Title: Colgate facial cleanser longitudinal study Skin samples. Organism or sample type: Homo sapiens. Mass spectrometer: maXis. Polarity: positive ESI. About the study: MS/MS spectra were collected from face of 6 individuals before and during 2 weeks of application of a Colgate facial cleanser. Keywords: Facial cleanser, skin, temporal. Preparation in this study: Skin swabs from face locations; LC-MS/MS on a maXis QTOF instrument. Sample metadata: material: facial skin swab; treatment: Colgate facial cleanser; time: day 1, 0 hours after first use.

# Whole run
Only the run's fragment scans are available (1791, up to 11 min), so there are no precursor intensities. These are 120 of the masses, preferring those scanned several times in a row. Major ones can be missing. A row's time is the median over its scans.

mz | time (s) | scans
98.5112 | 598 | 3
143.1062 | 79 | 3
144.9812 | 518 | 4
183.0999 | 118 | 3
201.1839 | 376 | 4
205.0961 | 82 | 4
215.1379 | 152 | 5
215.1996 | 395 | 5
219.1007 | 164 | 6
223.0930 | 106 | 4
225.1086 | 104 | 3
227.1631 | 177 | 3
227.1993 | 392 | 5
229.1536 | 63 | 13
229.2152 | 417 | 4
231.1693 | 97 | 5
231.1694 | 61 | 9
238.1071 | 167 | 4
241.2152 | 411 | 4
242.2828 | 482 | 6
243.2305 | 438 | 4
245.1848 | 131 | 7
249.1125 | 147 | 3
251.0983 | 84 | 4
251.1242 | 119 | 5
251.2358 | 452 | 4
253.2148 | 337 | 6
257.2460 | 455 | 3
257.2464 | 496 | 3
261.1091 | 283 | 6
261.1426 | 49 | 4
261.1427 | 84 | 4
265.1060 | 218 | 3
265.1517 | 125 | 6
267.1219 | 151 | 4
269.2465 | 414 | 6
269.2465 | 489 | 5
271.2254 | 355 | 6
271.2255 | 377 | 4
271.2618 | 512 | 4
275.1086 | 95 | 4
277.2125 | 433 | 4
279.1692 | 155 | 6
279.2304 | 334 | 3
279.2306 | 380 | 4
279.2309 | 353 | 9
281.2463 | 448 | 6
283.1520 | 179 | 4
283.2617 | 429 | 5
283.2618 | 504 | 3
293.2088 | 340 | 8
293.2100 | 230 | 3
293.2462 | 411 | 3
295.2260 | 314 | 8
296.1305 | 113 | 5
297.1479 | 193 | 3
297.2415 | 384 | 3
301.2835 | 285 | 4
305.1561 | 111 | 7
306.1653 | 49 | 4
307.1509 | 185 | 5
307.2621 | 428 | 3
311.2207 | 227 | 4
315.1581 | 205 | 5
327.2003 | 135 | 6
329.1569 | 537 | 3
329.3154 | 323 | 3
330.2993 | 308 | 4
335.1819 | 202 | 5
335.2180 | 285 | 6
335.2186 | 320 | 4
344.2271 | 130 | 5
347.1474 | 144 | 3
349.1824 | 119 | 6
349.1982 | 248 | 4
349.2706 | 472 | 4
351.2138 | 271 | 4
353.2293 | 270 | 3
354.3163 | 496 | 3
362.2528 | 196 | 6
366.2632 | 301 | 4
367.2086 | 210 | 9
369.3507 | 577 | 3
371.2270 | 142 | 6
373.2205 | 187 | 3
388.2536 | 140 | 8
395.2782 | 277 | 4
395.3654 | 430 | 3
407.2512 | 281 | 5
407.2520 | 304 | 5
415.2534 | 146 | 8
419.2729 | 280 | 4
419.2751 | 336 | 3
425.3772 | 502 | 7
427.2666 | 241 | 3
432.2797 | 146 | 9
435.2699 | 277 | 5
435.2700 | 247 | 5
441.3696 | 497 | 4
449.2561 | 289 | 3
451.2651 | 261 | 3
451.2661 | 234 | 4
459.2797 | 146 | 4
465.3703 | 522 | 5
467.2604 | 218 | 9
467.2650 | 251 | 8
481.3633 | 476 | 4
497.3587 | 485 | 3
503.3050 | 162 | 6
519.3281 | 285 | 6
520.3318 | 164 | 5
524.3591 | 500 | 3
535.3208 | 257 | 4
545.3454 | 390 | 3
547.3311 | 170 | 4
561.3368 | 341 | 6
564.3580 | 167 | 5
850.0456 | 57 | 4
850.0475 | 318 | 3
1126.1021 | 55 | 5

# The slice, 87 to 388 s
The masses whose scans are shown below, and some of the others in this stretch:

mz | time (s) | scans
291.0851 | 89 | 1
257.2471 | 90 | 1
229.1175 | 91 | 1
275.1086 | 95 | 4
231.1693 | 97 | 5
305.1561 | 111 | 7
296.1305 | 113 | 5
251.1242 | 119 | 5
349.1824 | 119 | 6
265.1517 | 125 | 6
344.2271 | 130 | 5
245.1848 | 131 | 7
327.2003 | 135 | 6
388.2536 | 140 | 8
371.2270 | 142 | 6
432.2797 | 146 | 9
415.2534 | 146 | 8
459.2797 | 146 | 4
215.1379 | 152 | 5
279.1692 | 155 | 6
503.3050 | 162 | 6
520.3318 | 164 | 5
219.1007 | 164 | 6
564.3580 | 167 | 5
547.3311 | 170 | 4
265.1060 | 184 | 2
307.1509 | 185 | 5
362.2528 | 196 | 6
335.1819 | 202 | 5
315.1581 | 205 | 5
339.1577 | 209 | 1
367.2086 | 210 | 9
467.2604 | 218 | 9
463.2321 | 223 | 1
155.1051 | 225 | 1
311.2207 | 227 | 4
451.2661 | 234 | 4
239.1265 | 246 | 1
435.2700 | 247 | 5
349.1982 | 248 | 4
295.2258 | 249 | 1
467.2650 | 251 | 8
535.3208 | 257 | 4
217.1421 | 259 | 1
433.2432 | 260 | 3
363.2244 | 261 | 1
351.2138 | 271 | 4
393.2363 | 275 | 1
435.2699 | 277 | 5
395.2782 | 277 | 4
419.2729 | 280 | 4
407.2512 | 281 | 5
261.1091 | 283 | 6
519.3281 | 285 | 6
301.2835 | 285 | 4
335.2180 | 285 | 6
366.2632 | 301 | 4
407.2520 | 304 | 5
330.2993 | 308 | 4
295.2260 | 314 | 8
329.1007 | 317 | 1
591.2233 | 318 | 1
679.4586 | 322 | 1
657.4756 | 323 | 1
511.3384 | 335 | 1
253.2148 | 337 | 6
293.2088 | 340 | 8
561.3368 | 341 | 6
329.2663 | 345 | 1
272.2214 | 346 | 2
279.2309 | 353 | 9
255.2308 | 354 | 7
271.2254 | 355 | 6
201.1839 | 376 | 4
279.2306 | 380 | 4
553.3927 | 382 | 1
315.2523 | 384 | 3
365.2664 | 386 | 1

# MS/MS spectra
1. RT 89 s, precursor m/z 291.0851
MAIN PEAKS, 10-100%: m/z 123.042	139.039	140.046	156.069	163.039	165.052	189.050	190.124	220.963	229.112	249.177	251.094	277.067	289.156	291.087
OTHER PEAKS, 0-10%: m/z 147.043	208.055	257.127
Ion C15H15O6+, likely [M+H]+ of C15H14O6; structure open.

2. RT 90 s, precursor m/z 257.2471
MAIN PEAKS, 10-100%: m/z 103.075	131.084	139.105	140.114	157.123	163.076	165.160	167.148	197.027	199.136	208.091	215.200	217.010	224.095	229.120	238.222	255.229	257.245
Ion formula probably C16H33O2+. Much of the strong signal is not assigned to this ion.

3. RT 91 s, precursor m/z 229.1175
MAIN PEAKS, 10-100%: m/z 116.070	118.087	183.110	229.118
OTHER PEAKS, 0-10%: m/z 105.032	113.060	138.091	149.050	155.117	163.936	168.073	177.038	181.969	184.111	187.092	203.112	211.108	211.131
Ion formula C10H17N2O4+; adduct and structure open. A better scan would help confirm this.

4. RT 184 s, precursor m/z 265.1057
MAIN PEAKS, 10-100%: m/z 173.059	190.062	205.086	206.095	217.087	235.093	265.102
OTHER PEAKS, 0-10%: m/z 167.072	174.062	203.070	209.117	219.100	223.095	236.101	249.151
Ion formula C14H17O5+; adduct and structure open.
Annotated peaks:
- 173.059 C11H9O2+ (C3H8O3 lost)
- 203.070 C12H11O3+ (C2H6O2 lost)
- 205.086 C12H13O3+ (C2H4O2 lost)
- 209.117 C12H17O3+ (C2O2 lost)
- 217.087 C13H13O3+ (CH4O2 lost)
- 219.100 C13H15O3+ (CH2O2 lost)
- 223.095 C12H15O4+ (C2H2O lost)

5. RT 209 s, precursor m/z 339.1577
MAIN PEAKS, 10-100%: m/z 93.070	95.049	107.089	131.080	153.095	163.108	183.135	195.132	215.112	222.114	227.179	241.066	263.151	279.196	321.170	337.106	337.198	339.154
Ion formula probably C19H24NaO4+. This ion alone may not settle the call. Much of the strong signal is not assigned to this ion.

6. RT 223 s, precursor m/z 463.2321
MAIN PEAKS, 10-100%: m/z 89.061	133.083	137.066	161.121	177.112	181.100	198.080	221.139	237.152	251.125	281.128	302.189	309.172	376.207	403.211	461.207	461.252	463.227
Losses from the precursor: C2H4O2 to 403.211.

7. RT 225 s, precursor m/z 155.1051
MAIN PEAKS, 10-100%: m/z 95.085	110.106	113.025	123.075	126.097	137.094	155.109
Losses from the precursor: H2O to 137.094, C2H4O2 to 95.085.

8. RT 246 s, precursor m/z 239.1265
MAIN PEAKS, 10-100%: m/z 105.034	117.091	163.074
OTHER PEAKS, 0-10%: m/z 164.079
Ion C13H19O4+, likely [M+H]+ of C13H18O4; structure open. Class: Benzene and substituted derivatives.
Annotated peaks:
- 105.034 C7H5O+
- 117.091 C6H13O2+
- 163.074 C10H11O2+ (C3H8O2 lost)

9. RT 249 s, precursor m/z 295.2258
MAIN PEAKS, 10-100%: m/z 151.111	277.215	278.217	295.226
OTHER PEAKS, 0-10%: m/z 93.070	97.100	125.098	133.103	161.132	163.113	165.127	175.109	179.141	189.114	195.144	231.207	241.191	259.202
Ion C18H31O3+, likely [M+H]+ of C18H30O3; structure open.
Annotated peaks:
- 93.070 C7H9+
- 97.100 C7H13+
- 151.111 C10H15O+
- 161.132 C12H17+
- 163.113 C11H15O+
- 165.127 C11H17O+
- 277.215 C18H29O2+ (H2O lost)
- 295.226 precursor

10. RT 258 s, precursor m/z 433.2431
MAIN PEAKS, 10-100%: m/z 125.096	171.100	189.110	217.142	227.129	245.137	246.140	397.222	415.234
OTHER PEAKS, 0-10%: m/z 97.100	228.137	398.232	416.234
Ion formula probably C21H37O9+.
Annotated peaks:
- 125.096 C8H13O+
- 171.100 C9H15O3+
- 217.142 C11H21O4+
- 227.129 C12H19O4+
- 245.137 C12H21O5+
- 397.222 C21H33O7+ (2 H2O lost)
- 415.234 C21H35O8+ (H2O lost)

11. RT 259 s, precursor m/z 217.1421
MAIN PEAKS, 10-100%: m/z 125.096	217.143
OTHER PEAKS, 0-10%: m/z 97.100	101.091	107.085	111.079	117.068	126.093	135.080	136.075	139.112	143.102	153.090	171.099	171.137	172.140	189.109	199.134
Ion C11H21O4+, likely [M+H]+ of C11H20O4; structure open.
Possible structures for C11H20O4 [M+H]+ (probability):
- 0.54 azelaic acid monoethyl ester, CCOC(=O)CCCCCCCC(=O)O
- 0.03 Undecanedioic acid, O=C(O)CCCCCCCCCC(=O)O
- 0.43 something else
Annotated peaks:
- 97.100 C7H13+
- 107.085 C8H11+
- 117.068 C9H9+
- 125.096 C8H13O+ (C3H8O3 lost)
- 135.080 C9H11O+
- 139.112 C9H15O+ (C2H6O3 lost)
- 153.090 C9H13O2+
- 171.137 C10H19O2+ (CH2O2 lost)
- 199.134 C11H19O3+ (H2O lost)
- 217.143 precursor

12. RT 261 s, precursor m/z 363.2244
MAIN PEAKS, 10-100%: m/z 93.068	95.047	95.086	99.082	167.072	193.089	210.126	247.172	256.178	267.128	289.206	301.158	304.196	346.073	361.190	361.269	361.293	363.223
By mass alone: 95.086 C7H11+.

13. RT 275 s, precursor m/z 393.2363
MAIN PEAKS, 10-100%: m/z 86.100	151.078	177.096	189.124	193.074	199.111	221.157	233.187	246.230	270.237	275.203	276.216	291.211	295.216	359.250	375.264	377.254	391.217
Losses from the precursor: H2S to 359.250.

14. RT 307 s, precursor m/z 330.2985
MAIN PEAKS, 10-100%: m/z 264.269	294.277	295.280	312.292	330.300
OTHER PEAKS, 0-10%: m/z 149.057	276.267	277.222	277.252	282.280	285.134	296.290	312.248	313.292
Ion C19H40NO3+, likely [M+H]+ of C19H39NO3; structure open.
Annotated peaks:
- 264.269 C18H34N+
- 276.267 C19H34N+ (3 H2O lost)
- 277.252 C19H33O+ (2 H2O + NH3 lost)
- 282.280 C18H36NO+ (CH4O2 lost)
- 294.277 C19H36NO+ (2 H2O lost)
- 312.292 C19H38NO2+ (H2O lost)
- 330.300 precursor

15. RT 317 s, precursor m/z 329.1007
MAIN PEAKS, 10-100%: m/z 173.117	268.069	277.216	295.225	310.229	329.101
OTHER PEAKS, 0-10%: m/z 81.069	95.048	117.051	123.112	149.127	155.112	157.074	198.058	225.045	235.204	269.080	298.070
Losses from the precursor: C2H4O2 to 269.080. By mass alone: 149.127 C6H17N2O2+.

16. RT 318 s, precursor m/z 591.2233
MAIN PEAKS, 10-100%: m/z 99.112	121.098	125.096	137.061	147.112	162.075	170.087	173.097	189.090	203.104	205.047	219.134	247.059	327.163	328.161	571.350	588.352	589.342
By mass alone: 147.112 C6H15N2O2+.

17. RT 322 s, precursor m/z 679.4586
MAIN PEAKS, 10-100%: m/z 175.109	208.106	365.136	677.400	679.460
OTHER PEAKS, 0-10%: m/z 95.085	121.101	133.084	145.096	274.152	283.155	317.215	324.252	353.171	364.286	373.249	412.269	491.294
Ion formula probably C33H68NaO12+. This ion alone may not settle the call.

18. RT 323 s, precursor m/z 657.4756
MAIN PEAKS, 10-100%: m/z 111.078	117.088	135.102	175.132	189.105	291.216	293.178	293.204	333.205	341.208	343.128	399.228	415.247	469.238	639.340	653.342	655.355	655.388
Ion formula C33H69O12+; adduct and structure open. A better scan would help confirm this. Much of the strong signal is not assigned to this ion.

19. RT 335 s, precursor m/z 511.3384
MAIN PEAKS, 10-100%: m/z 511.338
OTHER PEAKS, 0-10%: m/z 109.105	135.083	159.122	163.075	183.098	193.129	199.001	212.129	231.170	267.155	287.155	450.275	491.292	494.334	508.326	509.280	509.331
Ion formula probably C30H48NaO5+.

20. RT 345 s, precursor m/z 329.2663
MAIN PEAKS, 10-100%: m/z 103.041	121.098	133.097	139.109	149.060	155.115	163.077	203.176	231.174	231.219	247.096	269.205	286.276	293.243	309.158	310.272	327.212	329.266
Ion formula probably C19H37O4+. A better scan would help confirm this. Much of the strong signal is not assigned to this ion.

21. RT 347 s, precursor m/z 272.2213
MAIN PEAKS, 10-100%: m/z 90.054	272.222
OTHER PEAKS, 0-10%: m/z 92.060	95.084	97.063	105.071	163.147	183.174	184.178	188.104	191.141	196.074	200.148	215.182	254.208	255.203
Ion C15H30NO3+, likely [M+H]+ of C15H29NO3; structure open. Class: Carboxylic acids and derivatives.
Possible structures for C15H29NO3 [M+H]+ (probability):
- 0.10 N-Dodecanoyl-N-methylglycine, CCCCCCCCCCCC(=O)N(C)CC(=O)O
- 0.05 2-(dodecanoylamino)propanoic acid, CCCCCCCCCCCC(=O)NC(C)C(=O)O
- 0.85 something else
Annotated peaks:
- 90.054 C3H8NO2+
- 105.071 C8H9+
- 163.147 C12H19+
- 183.174 C12H23O+ (C3H7NO2 lost)
- 272.222 precursor

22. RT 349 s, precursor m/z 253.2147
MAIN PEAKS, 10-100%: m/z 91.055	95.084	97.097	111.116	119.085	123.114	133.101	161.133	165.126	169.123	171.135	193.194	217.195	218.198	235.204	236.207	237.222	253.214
Ion formula C16H29O2+; adduct and structure open.
Annotated peaks:
- 91.055 C7H7+
- 111.116 C8H15+
- 119.085 C9H11+
- 133.101 C10H13+
- 165.126 C11H17O+ (C5H12O lost)
- 169.123 C10H17O2+ (C6H12 lost)
- 193.194 C14H25+ (C2H4O2 lost)
- 217.195 C16H25+ (2 H2O lost)
- 235.204 C16H27O+ (H2O lost)
- 253.214 precursor

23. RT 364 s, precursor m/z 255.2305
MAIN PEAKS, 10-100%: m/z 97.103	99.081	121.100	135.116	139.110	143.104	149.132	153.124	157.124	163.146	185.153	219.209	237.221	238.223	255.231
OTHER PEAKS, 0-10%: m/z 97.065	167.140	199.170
Ion formula C16H31O2+; adduct and structure open.
Annotated peaks:
- 97.065 C6H9O+
- 99.081 C6H11O+
- 121.100 C9H13+
- 135.116 C10H15+
- 185.153 C11H21O2+ (C5H10 lost)
- 199.170 C12H23O2+ (C4H8 lost)
- 219.209 C16H27+ (2 H2O lost)
- 237.221 C16H29O+ (H2O lost)
- 255.231 precursor

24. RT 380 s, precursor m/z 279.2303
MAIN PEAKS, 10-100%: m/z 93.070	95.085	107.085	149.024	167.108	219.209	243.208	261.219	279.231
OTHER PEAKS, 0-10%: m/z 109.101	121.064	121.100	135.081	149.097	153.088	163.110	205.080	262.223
Ion formula C18H31O2+; adduct and structure open.
Annotated peaks:
- 93.070 C7H9+
- 95.085 C7H11+
- 107.085 C8H11+
- 109.101 C8H13+
- 121.064 C8H9O+
- 121.100 C9H13+
- 135.081 C9H11O+
- 163.110 C11H15O+
- 167.108 C10H15O2+
- 219.209 C16H27+ (C2H4O2 lost)
- 243.208 C18H27+ (2 H2O lost)
- 261.219 C18H29O+ (H2O lost)
- 279.231 precursor

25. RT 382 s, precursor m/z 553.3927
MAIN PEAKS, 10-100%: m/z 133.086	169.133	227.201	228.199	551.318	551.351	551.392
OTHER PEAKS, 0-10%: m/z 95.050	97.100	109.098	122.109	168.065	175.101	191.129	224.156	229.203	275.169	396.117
Ion C28H57O10+, likely [M+H]+ of C28H56O10; structure open.
Possible structures for C28H56O10 [M+H]+ (probability):
- 0.38 CCCCCCCCCCCC(=O)OCCOCCOCCOCCOCCOCCOCCOCCO
- 0.62 something else
Annotated peaks:
- 95.050 C6H7O+
- 97.100 C7H13+
- 133.086 C6H13O3+
- 227.201 C14H27O2+

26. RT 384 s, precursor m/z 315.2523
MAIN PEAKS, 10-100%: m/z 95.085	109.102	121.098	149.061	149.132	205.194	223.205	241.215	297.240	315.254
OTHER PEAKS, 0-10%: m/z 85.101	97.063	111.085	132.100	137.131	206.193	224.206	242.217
Ion C18H35O4+, likely [M+H]+ of C18H34O4; structure open. Class: Glycerolipids.
Annotated peaks:
- 85.101 C6H13+
- 95.085 C7H11+
- 97.063 C6H9O+
- 109.102 C8H13+
- 137.131 C10H17+
- 149.132 C11H17+
- 205.194 C15H25+
- 223.205 C15H27O+ (C3H8O3 lost)
- 241.215 C15H29O2+ (C3H6O2 lost)
- 297.240 C18H33O3+ (H2O lost)
- 315.254 precursor

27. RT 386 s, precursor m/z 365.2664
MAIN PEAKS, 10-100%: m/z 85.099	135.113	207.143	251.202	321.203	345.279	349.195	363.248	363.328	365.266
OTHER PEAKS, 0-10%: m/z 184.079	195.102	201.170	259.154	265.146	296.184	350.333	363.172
Ion formula probably C20H38NaO4+. This ion alone may not settle the call.

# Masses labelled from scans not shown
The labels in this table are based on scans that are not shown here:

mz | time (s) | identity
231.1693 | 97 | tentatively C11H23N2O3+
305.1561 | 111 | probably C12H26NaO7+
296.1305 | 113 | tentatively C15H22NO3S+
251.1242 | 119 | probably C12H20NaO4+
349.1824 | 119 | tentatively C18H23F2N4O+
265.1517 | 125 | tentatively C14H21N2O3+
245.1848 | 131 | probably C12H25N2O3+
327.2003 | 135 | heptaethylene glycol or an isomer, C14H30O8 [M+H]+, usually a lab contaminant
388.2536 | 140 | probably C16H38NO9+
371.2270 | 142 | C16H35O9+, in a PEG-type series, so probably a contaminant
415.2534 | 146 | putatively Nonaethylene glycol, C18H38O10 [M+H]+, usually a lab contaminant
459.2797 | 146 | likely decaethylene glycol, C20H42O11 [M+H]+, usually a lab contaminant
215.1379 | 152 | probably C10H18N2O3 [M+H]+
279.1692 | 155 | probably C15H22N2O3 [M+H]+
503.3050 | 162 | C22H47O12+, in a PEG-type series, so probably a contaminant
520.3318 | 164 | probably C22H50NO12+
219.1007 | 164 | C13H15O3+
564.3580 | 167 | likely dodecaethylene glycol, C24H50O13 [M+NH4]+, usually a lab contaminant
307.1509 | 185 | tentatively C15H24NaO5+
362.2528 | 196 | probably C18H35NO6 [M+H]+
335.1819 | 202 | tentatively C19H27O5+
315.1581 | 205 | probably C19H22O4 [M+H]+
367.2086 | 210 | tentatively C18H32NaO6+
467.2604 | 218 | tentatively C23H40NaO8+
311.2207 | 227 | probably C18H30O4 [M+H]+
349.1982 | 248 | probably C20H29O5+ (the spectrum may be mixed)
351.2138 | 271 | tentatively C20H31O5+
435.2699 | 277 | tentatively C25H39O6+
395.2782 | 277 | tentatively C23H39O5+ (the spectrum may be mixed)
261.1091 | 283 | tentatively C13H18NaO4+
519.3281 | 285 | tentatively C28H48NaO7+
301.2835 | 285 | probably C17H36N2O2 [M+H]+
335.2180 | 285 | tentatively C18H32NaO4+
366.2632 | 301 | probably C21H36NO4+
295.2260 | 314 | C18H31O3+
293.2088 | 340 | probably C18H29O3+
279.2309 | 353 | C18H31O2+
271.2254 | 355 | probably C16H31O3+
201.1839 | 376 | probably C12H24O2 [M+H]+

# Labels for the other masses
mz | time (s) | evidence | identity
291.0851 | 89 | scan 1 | probably C15H14O6 [M+H]+
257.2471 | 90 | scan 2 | tentatively C16H33O2+ (the spectrum may be mixed)
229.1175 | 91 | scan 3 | probably C10H17N2O4+
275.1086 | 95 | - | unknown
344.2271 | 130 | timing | probably [M+NH4]+ of the molecule that gives 327.2003 (heptaethylene glycol or an isomer), usually a lab contaminant
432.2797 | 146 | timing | probably [M+NH4]+ of the molecule that gives 415.2534 (putatively Nonaethylene glycol), usually a lab contaminant
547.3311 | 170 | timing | probably [M+H]+ of the molecule that gives 564.3580 (likely dodecaethylene glycol), usually a lab contaminant
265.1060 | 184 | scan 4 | C14H17O5+
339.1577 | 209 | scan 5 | tentatively C19H24NaO4+ (the spectrum may be mixed)
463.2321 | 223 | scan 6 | unknown
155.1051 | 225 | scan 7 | unknown
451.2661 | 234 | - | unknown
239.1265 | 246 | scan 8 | probably C13H18O4 [M+H]+
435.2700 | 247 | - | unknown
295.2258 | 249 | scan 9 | probably C18H30O3 [M+H]+
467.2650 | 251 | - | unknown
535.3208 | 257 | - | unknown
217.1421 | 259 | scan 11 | probably C11H20O4 [M+H]+
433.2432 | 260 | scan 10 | tentatively C21H37O9+
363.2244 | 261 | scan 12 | unknown
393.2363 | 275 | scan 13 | unknown
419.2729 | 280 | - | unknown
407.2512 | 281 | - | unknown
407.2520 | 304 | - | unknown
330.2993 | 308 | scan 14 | probably C19H39NO3 [M+H]+
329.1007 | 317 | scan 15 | unknown
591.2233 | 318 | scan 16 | unknown
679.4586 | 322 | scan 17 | tentatively C33H68NaO12+
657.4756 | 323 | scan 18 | probably C33H69O12+ (the spectrum may be mixed)
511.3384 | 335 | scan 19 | tentatively C30H48NaO5+
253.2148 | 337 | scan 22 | C16H29O2+
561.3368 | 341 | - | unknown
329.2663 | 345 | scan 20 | tentatively C19H37O4+ (the spectrum may be mixed)
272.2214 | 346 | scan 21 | probably C15H29NO3 [M+H]+
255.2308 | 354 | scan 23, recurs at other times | C16H31O2+ (perhaps background, or a peak's tail)
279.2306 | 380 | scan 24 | C18H31O2+
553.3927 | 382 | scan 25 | probably C28H56O10 [M+H]+
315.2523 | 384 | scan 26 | probably C18H34O4 [M+H]+
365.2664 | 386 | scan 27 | tentatively C20H38NaO4+

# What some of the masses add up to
- At 135 s, 2 masses probably come from one molecule, heptaethylene glycol or an isomer (C14H30O8), usually a lab contaminant: 327.2003 [M+H]+ and 344.2271 [M+NH4]+.
- At 146 s, 2 masses probably come from one molecule, putatively Nonaethylene glycol (C18H38O10), usually a lab contaminant: 415.2534 [M+H]+ and 432.2797 [M+NH4]+.
- At 167 s, 2 masses probably come from one molecule, likely dodecaethylene glycol (C24H50O13), usually a lab contaminant: 564.3580 [M+NH4]+ and 547.3311 [M+H]+.